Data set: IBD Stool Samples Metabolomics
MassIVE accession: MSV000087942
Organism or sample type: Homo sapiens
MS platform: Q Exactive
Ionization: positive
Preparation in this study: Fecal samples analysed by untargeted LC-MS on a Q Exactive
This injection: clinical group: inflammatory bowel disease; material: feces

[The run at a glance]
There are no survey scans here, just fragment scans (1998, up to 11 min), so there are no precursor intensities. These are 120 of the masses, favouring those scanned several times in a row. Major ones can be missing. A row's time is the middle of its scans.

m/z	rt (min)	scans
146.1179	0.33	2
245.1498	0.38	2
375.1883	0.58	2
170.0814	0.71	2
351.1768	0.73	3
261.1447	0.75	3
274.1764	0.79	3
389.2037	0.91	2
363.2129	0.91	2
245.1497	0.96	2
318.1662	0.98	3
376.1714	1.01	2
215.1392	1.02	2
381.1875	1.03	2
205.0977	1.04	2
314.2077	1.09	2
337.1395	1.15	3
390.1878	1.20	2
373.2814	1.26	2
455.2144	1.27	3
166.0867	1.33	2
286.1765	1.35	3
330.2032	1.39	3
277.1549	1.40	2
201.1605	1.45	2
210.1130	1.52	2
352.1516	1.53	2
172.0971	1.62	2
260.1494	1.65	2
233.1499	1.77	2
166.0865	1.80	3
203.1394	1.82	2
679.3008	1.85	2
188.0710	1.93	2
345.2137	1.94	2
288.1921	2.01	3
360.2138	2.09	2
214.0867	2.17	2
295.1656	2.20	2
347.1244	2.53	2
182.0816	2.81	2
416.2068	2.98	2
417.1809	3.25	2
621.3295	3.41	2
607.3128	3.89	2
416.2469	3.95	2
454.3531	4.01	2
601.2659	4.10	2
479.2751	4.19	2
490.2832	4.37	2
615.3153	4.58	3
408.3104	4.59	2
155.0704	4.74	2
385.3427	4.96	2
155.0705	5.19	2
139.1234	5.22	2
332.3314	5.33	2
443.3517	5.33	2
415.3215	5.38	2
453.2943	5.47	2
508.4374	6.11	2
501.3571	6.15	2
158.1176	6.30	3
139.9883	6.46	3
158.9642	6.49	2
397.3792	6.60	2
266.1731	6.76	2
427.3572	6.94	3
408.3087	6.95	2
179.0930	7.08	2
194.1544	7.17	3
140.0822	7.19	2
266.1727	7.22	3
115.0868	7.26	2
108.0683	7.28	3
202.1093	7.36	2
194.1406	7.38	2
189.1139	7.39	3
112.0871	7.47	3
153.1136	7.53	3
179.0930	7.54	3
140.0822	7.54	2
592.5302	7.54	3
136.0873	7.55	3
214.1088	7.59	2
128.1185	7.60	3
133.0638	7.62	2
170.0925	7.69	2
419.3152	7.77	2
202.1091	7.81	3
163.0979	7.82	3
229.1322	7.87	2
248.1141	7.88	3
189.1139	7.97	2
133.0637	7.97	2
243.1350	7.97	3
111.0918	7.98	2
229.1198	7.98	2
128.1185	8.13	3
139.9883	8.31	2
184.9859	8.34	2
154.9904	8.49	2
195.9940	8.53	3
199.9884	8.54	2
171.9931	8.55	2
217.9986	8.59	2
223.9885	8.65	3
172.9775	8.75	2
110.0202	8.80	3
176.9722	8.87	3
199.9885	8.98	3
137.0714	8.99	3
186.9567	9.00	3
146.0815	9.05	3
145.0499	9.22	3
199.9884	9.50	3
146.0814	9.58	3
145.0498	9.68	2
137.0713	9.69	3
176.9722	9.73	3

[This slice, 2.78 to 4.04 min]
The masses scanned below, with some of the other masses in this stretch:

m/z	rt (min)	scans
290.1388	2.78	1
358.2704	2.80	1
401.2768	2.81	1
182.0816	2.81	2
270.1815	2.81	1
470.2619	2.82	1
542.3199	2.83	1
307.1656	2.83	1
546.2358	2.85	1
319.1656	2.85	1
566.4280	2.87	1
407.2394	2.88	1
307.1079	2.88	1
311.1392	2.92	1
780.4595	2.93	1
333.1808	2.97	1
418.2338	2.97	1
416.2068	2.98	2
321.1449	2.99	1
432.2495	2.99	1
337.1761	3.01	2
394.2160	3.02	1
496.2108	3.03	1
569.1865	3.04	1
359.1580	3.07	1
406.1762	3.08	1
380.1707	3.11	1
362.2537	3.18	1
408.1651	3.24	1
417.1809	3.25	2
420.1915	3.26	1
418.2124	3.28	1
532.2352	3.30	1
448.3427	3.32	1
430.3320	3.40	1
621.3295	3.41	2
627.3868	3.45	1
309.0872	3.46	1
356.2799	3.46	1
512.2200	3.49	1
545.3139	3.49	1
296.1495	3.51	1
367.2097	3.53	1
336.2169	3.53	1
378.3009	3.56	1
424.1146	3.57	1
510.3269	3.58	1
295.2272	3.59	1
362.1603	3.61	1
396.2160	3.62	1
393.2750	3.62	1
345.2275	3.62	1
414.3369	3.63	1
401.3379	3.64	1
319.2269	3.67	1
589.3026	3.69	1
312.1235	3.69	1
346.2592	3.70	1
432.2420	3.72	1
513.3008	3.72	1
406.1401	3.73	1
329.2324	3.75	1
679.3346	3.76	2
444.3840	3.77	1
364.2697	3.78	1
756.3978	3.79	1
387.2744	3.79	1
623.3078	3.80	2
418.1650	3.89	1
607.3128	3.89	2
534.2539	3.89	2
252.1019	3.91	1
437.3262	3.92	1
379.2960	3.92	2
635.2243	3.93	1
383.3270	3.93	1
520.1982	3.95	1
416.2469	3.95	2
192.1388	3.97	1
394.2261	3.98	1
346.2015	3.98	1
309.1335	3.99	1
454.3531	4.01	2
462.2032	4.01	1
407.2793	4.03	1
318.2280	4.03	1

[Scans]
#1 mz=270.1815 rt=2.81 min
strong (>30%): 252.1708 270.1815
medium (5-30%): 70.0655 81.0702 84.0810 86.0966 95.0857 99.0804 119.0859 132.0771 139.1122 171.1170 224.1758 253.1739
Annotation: Formula only (level 4): C13H23N3O3, [M+H]+.
Annotated peaks:
70.0655 C4H8N+
81.0702 C6H9+
84.0810 C5H10N+
86.0966 C5H12N+
95.0857 C7H11+
99.0804 C6H11O+
119.0859 C9H11+
132.0771 C4H10N3O2+
139.1122 C9H15O+
224.1758 C12H22N3O+ (loss of CH2O2)
252.1708 C13H22N3O2+ (loss of H2O)
270.1815 C13H24N3O3+ precursor

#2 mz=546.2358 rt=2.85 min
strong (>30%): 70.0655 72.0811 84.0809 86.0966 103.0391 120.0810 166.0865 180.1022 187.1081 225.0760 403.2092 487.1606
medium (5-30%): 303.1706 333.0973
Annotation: Low-mass fragments fit 120.0810 C8H10N+, 103.0391 C4H7O3+, 86.0966 C5H12N+, 84.0809 C5H10N+, 72.0811 C4H10N+, 70.0655 C4H8N+. No formula scored well. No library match.

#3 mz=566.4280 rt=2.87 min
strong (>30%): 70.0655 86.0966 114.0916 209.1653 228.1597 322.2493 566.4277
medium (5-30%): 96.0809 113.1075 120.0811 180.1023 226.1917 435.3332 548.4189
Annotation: Ion formula probably C30H56N5O5+. Confidence 0.59.
Structure candidates for C30H55N5O5 [M+H]+, most likely first:
O=C1CCCCCNC(=O)CCCCCNC(=O)CCCCCNC(=O)CCCCCNC(=O)CCCCCN1, p=0.48
other, p=0.52
Annotated peaks:
70.0655 C4H8N+
86.0966 C5H12N+
96.0809 C6H10N+
113.1075 C6H13N2+
114.0916 C6H12NO+
120.0811 C8H10N+
180.1023 C10H14NO2+
209.1653 C12H21N2O+
226.1917 C12H24N3O+
228.1597 C12H22NO3+
322.2493 C18H32N3O2+
435.3332 C24H43N4O3+
548.4189 C30H54N5O4+ (loss of H2O)
566.4277 C30H56N5O5+ precursor

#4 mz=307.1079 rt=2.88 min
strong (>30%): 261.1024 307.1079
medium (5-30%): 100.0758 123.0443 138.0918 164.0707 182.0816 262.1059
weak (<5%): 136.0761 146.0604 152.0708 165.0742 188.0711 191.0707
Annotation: Ion formula probably C18H15N2O3+. Confidence 0.59.
Annotated peaks:
123.0443 C7H7O2+
136.0761 C8H10NO+
146.0604 C9H8NO+
152.0708 C8H10NO2+
164.0707 C9H10NO2+
188.0711 C11H10NO2+
191.0707 C11H11O3+
261.1024 C17H13N2O+ (loss of CH2O2)
307.1079 C18H15N2O3+ precursor

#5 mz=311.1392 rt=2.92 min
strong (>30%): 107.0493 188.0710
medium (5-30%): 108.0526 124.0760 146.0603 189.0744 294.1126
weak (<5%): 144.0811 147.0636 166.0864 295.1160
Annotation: C18H18N2O3, [M+H]+: O=C(O)C(Cc1c[nH]c2ccccc12)NCc1ccccc1O or an isomer (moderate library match).
Annotated peaks:
107.0493 C7H7O+
144.0811 C10H10N+
146.0603 C9H8NO+
188.0710 C11H10NO2+
294.1126 C18H16NO3+ (loss of NH3)

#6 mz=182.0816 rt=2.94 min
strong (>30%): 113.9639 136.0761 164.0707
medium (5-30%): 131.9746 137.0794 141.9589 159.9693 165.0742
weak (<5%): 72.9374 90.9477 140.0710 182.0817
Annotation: Ion C9H12NO3+, likely [M+H]+ of C9H11NO3; structure open. Confidence 0.90.
Annotated peaks:
136.0761 C8H10NO+ (loss of CH2O2)
164.0707 C9H10NO2+ (loss of H2O)
182.0817 C9H12NO3+ precursor

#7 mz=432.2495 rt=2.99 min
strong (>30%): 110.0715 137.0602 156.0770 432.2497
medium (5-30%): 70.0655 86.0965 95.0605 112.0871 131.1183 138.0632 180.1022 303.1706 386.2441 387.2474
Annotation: Ion formula probably C23H34N3O5+. Confidence 0.73.
Structure candidates for C23H33N3O5 [M+H]+, most likely first:
COc1cc(CCCCCCCCCC(=O)NC(Cc2cnc[nH]2)C(=O)O)ccc1O (in silico), p=0.06
O=C(CCCCCCCCCCc1ccc(O)c(O)c1)NC(Cc1cnc[nH]1)C(=O)O (in silico), p=0.03
CCCCCC(CC(=O)CCc1ccc(O)c(OC)c1)n1cnc(CC(N)C(=O)O)c1 (in silico), p=0.03
other, p=0.88
Annotated peaks:
70.0655 C4H8N+
86.0965 C5H12N+
95.0605 C5H7N2+
110.0715 C5H8N3+
112.0871 C5H10N3+
131.1183 C6H15N2O+
137.0602 C8H9O2+
156.0770 C6H10N3O2+
180.1022 C10H14NO2+
303.1706 C17H23N2O3+
386.2441 C22H32N3O3+ (loss of CH2O2)
432.2497 C23H34N3O5+ precursor

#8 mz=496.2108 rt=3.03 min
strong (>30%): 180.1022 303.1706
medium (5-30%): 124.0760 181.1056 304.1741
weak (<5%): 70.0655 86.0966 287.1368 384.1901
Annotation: Ion formula probably C23H34N3O7S+. This ion alone may not settle the call. Confidence 0.61.
Annotated peaks:
124.0760 C7H10NO+
180.1022 C10H14NO2+
303.1706 C17H23N2O3+

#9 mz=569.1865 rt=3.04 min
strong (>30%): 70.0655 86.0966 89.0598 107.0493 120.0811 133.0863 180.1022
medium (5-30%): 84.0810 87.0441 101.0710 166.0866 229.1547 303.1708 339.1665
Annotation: Low-mass fragments fit 133.0863 C6H13O3+, 120.0811 C8H10N+, 107.0493 C7H7O+, 101.0710 C4H9N2O+, 89.0598 C4H9O2+, 87.0441 C4H7O2+, 86.0966 C5H12N+, 84.0810 C5H10N+, 70.0655 C4H8N+. No formula scored well. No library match.

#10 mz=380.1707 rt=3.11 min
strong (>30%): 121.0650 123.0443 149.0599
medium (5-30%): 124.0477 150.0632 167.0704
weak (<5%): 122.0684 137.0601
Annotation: Ion C19H26NO7+, likely [M+NH4]+ of C19H22O7; structure open. Confidence 0.97.
Annotated peaks:
121.0650 C8H9O+
123.0443 C7H7O2+
137.0601 C8H9O2+
149.0599 C9H9O2+
167.0704 C9H11O3+

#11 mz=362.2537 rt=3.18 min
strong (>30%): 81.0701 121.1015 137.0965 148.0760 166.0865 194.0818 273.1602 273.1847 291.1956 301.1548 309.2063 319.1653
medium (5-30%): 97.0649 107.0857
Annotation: The ion is C18H36NO6+. Confidence 0.99.
Annotated peaks:
81.0701 C6H9+
97.0649 C6H9O+
107.0857 C8H11+
121.1015 C9H13+
137.0965 C9H13O+
166.0865 C9H12NO2+
194.0818 C10H12NO3+
273.1847 C18H25O2+
291.1956 C18H27O3+
309.2063 C18H29O4+ (loss of 2 H2O + NH3)

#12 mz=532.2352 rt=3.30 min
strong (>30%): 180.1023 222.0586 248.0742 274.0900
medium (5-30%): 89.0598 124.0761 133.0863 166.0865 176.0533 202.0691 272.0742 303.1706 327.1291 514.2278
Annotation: Low-mass fragments fit 133.0863 C6H13O3+, 124.0761 C7H10NO+, 89.0598 C4H9O2+. No formula scored well. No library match.

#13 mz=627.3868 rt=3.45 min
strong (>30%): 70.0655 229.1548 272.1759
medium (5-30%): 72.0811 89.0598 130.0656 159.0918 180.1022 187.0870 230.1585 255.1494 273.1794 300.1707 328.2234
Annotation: Ion C33H51N6O6+, likely [M+H]+ of C33H50N6O6; structure open. Confidence 0.98.
Annotated peaks:
70.0655 C4H8N+
72.0811 C4H10N+
130.0656 C9H8N+
159.0918 C10H11N2+
180.1022 C10H14NO2+
187.0870 C11H11N2O+
229.1548 C11H21N2O3+
255.1494 C16H19N2O+
272.1759 C16H22N3O+
300.1707 C17H22N3O2+
328.2234 C16H30N3O4+

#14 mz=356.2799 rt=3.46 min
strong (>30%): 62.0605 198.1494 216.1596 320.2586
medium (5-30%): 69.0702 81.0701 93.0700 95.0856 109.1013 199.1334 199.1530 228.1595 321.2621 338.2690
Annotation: Ion C20H38NO4+, likely [M+H]+ of C20H37NO4; structure open. Confidence 0.90.
Annotated peaks:
62.0605 C2H8NO+
69.0702 C5H9+
81.0701 C6H9+
93.0700 C7H9+
95.0856 C7H11+
109.1013 C8H13+
198.1494 C11H20NO2+
199.1334 C11H19O3+
216.1596 C11H22NO3+
228.1595 C12H22NO3+
320.2586 C20H34NO2+ (loss of 2 H2O)
338.2690 C20H36NO3+ (loss of H2O)

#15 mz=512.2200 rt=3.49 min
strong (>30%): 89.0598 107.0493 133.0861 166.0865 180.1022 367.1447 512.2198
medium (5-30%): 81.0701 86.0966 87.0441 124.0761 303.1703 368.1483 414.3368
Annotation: Low-mass fragments fit 133.0861 C6H13O3+, 124.0761 C7H10NO+, 107.0493 C7H7O+, 89.0598 C4H9O2+, 87.0441 C4H7O2+, 86.0966 C5H12N+, 81.0701 C6H9+. No formula scored well. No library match.

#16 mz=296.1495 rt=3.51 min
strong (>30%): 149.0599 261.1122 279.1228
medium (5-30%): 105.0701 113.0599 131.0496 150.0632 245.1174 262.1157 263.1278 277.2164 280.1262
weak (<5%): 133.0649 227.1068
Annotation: Ion C15H22NO5+, likely [M+NH4]+ of C15H18O5; structure open. Confidence 0.96.
Structure candidates for C15H18O5 [M+NH4]+, most likely first:
CC(CC(=O)CC(C)c1ccc(C(=O)O)cc1)C(=O)O (in silico), p=0.12
other, p=0.88
Annotated peaks:
105.0701 C8H9+
113.0599 C6H9O2+
131.0496 C9H7O+
133.0649 C9H9O+
149.0599 C9H9O2+
261.1122 C15H17O4+ (loss of H2O + NH3)
279.1228 C15H19O5+ (loss of NH3)

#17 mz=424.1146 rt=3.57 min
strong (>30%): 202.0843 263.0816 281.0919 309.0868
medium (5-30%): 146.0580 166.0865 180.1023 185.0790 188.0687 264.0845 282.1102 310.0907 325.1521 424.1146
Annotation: No formula scored well. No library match.

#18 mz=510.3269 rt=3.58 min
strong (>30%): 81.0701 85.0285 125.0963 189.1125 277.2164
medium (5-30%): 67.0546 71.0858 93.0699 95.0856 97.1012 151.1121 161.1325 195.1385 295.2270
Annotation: The ion is C24H48NO10+. Confidence 0.90.
Annotated peaks:
67.0546 C5H7+
71.0858 C5H11+
81.0701 C6H9+
85.0285 C4H5O2+
93.0699 C7H9+
95.0856 C7H11+
97.1012 C7H13+
125.0963 C8H13O+
151.1121 C10H15O+
161.1325 C12H17+
189.1125 C9H17O4+
195.1385 C12H19O2+
277.2164 C18H29O2+

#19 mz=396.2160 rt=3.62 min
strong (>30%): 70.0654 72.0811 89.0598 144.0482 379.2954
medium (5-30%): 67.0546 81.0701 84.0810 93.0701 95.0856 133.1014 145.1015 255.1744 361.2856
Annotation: Low-mass fragments fit 145.1015 C11H13+, 133.1014 C10H13+, 95.0856 C7H11+, 93.0701 C7H9+, 89.0598 C4H9O2+, 84.0810 C5H10N+, 81.0701 C6H9+, 72.0811 C4H10N+, 70.0654 C4H8N+, 67.0546 C5H7+. Formula candidates: C16H34N3O6S+ 0.16. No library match.

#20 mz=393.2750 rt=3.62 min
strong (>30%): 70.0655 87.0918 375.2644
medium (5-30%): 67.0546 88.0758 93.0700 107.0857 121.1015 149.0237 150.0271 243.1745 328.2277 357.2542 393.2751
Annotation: Ion C22H37N2O4+, likely [M+H]+ of C22H36N2O4; structure open. Confidence 0.83.
Annotated peaks:
67.0546 C5H7+
70.0655 C4H8N+
87.0918 C4H11N2+
88.0758 C4H10NO+
93.0700 C7H9+
107.0857 C8H11+
121.1015 C9H13+
149.0237 C8H5O3+
243.1745 C17H23O+
328.2277 C21H30NO2+
357.2542 C22H33N2O2+ (loss of 2 H2O)
375.2644 C22H35N2O3+ (loss of H2O)
393.2751 C22H37N2O4+ precursor

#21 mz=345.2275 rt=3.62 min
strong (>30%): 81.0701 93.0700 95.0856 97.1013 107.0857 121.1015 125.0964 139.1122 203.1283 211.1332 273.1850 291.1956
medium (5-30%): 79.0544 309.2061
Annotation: Ion C18H33O6+, likely [M+H]+ of C18H32O6; structure open. Confidence 0.98.
Structure candidates for C18H32O6 [M+H]+, most likely first:
delta14-9-PhytoF, CCC(O)C=CC(O)C1CC(O)C(CCCCCCCC(=O)O)O1, p=0.13
FA 18:2+4O, CCC(O)C1CC(O)C(C=CC(O)CCCCCCCC(=O)O)O1, p=0.08
delta10-13-PhytoF, CCC1OC(C(O)C=CC(O)CCCCCCCC(=O)O)CC1O, p=0.06
delta14-10-PhytoF, CCC(O)C=CC1OC(C(O)CCCCCCCC(=O)O)CC1O, p=0.04
other, p=0.69
Annotated peaks:
79.0544 C6H7+
81.0701 C6H9+
93.0700 C7H9+
95.0856 C7H11+
97.1013 C7H13+
107.0857 C8H11+
121.1015 C9H13+
125.0964 C8H13O+
139.1122 C9H15O+
203.1283 C10H19O4+
211.1332 C12H19O3+
273.1850 C18H25O2+
291.1956 C18H27O3+ (loss of 3 H2O)
309.2061 C18H29O4+ (loss of 2 H2O)

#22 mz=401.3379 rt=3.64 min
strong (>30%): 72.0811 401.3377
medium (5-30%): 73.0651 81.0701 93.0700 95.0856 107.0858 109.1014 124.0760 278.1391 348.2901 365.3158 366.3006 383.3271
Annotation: Ion C22H45N2O4+, likely [M+H]+ of C22H44N2O4; structure open. Confidence 0.93.
Annotated peaks:
72.0811 C4H10N+
73.0651 C4H9O+
81.0701 C6H9+
93.0700 C7H9+
95.0856 C7H11+
107.0858 C8H11+
109.1014 C8H13+
124.0760 C7H10NO+
348.2901 C22H38NO2+ (loss of 2 H2O + NH3)
365.3158 C22H41N2O2+ (loss of 2 H2O)
366.3006 C22H40NO3+ (loss of H2O + NH3)
383.3271 C22H43N2O3+ (loss of H2O)
401.3377 C22H45N2O4+ precursor

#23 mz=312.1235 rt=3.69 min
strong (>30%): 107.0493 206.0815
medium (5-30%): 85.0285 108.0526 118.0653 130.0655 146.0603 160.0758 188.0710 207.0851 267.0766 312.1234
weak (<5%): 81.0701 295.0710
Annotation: Ion C18H18NO4+, likely [M+H]+ of C18H17NO4; structure open. Confidence 0.92.
Annotated peaks:
85.0285 C4H5O2+
107.0493 C7H7O+
118.0653 C8H8N+
130.0655 C9H8N+
146.0603 C9H8NO+
160.0758 C10H10NO+
188.0710 C11H10NO2+
206.0815 C11H12NO3+
312.1234 C18H18NO4+ precursor

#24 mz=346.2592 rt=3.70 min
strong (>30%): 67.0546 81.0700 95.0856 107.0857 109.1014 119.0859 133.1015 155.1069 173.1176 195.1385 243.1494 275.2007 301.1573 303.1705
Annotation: Ion C18H36NO5+, likely [M+NH4]+ of C18H32O5; structure open. Confidence 0.98. Likely class: Fatty Acyls.
Annotated peaks:
67.0546 C5H7+
81.0700 C6H9+
95.0856 C7H11+
107.0857 C8H11+
109.1014 C8H13+
119.0859 C9H11+
133.1015 C10H13+
155.1069 C9H15O2+
173.1176 C9H17O3+
275.2007 C18H27O2+

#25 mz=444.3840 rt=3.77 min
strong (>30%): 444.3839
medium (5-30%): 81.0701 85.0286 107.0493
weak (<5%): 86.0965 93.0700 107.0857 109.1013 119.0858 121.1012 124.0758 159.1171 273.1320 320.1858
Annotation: Formula candidates: C29H50NO2+ 0.73. The first would be C29H49NO2 as [M+H]+. Under C29H50NO2+: fragment formulas: 159.1171 C12H15+, 124.0758 C7H10NO+, 121.1012 C9H13+, 119.0858 C9H11+, 109.1013 C8H13+, 107.0857 C8H11+, 107.0493 C7H7O+, 93.0700 C7H9+, 86.0965 C5H12N+, 85.0286 C4H5O2+, 81.0701 C6H9+. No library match.

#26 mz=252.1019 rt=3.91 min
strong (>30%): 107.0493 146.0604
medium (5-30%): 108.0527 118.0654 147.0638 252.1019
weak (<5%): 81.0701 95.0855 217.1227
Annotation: Ion C16H14NO2+, likely [M+H]+ of C16H13NO2; structure open. Confidence 0.78.
Structure candidates for C16H13NO2 [M+H]+, most likely first:
1-[(4-hydroxyphenyl)methyl]indole-3-carbaldehyde, O=Cc1cn(Cc2ccc(O)cc2)c2ccccc12, p=0.18
other, p=0.82
Annotated peaks:
107.0493 C7H7O+
118.0654 C8H8N+
146.0604 C9H8NO+
252.1019 C16H14NO2+ precursor

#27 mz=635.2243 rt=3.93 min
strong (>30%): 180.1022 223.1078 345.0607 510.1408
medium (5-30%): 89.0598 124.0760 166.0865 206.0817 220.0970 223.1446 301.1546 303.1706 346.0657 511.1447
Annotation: Low-mass fragments fit 124.0760 C7H10NO+, 89.0598 C4H9O2+. Formula candidates: C33H35N2O11+ 0.17. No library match.

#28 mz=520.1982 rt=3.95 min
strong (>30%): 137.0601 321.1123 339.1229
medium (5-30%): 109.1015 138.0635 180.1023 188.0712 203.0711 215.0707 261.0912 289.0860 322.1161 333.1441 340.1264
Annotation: Low-mass fragments fit 137.0601 C8H9O2+, 109.1015 C8H13+. No formula scored well. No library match.

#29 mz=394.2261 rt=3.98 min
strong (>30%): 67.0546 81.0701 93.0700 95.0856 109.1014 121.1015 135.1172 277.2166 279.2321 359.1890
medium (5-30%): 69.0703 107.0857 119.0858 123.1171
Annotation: Ion C18H36NO6S+, likely [M+NH4]+ of C18H32O6S; structure open. Confidence 0.91. Likely class: Fatty Acyls.
Annotated peaks:
67.0546 C5H7+
69.0703 C5H9+
81.0701 C6H9+
93.0700 C7H9+
95.0856 C7H11+
107.0857 C8H11+
109.1014 C8H13+
119.0858 C9H11+
121.1015 C9H13+
123.1171 C9H15+
135.1172 C10H15+
359.1890 C18H31O5S+ (loss of H2O + NH3)

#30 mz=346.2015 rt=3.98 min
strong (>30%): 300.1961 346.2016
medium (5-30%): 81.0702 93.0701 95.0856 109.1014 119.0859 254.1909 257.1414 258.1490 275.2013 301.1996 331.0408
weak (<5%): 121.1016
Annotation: The ion is C20H28NO4+. Confidence 1.00.
Annotated peaks:
81.0702 C6H9+
93.0701 C7H9+
95.0856 C7H11+
109.1014 C8H13+
119.0859 C9H11+
121.1016 C9H13+
254.1909 C18H24N+ (loss of C2H4O4)
258.1490 C16H20NO2+ (loss of C4H8O2)
275.2013 C18H27O2+ (loss of C2HNO2)
300.1961 C19H26NO2+ (loss of CH2O2)
346.2016 C20H28NO4+ precursor

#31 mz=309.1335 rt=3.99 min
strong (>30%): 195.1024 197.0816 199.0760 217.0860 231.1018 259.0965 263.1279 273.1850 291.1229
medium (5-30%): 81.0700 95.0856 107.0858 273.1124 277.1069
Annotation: The ion is C16H21O6+. Confidence 1.00.
Annotated peaks:
81.0700 C6H9+
95.0856 C7H11+
107.0858 C8H11+
195.1024 C11H15O3+
197.0816 C10H13O4+
199.0760 C13H11O2+
217.0860 C13H13O3+ (loss of C3H8O3)
231.1018 C14H15O3+ (loss of C2H6O3)
259.0965 C15H15O4+
263.1279 C15H19O4+ (loss of CH2O2)
273.1124 C16H17O4+ (loss of 2 H2O)
277.1069 C15H17O5+ (loss of CH4O)
291.1229 C16H19O5+ (loss of H2O)

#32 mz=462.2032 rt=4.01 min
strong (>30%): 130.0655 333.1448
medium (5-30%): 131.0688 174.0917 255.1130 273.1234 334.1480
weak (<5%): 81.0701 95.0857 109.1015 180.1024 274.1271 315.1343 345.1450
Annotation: The ion is C26H28N3O5+. Confidence 0.99.
Annotated peaks:
130.0655 C9H8N+
174.0917 C11H12NO+
255.1130 C15H15N2O2+
273.1234 C15H17N2O3+
315.1343 C17H19N2O4+
333.1448 C17H21N2O5+
345.1450 C18H21N2O5+

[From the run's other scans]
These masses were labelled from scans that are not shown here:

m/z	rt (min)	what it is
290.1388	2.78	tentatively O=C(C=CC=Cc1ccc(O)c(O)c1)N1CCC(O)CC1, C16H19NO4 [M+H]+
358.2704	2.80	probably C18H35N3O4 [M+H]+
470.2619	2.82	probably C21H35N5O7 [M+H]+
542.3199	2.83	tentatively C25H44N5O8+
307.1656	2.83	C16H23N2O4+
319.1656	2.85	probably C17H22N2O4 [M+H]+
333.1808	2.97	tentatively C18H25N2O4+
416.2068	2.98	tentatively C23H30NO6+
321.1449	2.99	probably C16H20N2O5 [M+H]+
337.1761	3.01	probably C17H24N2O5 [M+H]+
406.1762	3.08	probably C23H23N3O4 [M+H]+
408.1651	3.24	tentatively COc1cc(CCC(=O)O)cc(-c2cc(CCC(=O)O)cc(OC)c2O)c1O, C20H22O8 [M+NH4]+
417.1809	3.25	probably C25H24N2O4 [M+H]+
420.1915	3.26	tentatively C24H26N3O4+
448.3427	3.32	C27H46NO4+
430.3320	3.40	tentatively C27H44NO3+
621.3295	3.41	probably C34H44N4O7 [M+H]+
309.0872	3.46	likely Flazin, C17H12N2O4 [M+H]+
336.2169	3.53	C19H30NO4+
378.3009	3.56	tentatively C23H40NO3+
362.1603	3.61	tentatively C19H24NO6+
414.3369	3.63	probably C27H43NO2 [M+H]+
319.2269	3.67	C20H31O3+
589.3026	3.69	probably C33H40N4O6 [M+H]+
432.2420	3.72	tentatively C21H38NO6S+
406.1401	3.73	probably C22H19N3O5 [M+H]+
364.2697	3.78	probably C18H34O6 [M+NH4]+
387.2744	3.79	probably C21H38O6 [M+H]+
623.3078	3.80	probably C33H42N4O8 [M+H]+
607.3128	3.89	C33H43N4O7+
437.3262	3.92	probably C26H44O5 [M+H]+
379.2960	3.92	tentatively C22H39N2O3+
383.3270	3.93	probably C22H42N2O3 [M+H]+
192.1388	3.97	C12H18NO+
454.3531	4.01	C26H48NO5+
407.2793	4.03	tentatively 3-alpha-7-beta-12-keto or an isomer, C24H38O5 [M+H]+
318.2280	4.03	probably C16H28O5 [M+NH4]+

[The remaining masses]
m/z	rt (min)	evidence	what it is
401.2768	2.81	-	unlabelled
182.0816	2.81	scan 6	probably C9H11NO3 [M+H]+
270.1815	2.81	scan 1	probably C13H23N3O3 [M+H]+
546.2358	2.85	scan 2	unlabelled
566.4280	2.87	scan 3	tentatively C30H56N5O5+
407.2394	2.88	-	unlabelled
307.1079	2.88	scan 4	tentatively C18H15N2O3+
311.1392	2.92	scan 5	tentatively O=C(O)C(Cc1c[nH]c2ccccc12)NCc1ccccc1O or an isomer, C18H18N2O3 [M+H]+
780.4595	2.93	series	probably an ethoxylated polymer, one of a series with steps of C2H4O
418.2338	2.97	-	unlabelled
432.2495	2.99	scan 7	tentatively C23H34N3O5+
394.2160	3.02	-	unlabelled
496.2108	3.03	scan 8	tentatively C23H34N3O7S+
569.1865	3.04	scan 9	unlabelled
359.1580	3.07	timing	probably [M+Na]+ of the molecule that gives 337.1761 (C17H24N2O5)
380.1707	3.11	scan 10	probably C19H22O7 [M+NH4]+
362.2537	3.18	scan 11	C18H36NO6+
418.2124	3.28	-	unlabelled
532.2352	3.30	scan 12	unlabelled
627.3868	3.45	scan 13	probably C33H50N6O6 [M+H]+
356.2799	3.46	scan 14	probably C20H37NO4 [M+H]+
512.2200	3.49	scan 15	unlabelled
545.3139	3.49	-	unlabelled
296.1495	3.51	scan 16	probably C15H18O5 [M+NH4]+
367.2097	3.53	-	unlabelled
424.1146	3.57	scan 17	unlabelled
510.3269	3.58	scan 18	C24H48NO10+
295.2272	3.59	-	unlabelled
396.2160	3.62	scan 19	unlabelled
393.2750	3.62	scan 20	probably C22H36N2O4 [M+H]+
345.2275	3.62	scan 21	probably C18H32O6 [M+H]+
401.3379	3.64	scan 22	probably C22H44N2O4 [M+H]+
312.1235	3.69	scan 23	probably C18H17NO4 [M+H]+
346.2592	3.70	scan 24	probably C18H32O5 [M+NH4]+
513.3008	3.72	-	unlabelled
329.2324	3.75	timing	probably [M+H-H2O]+ of the molecule that gives 364.2697 (C18H34O6)
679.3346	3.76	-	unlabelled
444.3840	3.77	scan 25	unlabelled
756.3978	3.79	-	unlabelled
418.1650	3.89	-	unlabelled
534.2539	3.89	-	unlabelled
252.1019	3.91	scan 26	probably C16H13NO2 [M+H]+
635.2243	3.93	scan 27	unlabelled
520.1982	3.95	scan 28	unlabelled
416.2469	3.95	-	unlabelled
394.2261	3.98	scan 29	probably C18H32O6S [M+NH4]+
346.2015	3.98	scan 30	C20H28NO4+
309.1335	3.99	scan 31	C16H21O6+
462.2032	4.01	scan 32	C26H28N3O5+

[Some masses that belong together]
- At 3.01 min, 2 masses probably come from one molecule, C17H24N2O5: 337.1761 [M+H]+ and 359.1580 [M+Na]+.
- At 3.78 min, 2 masses probably come from one molecule, C18H34O6: 364.2697 [M+NH4]+ and 329.2324 [M+H-H2O]+.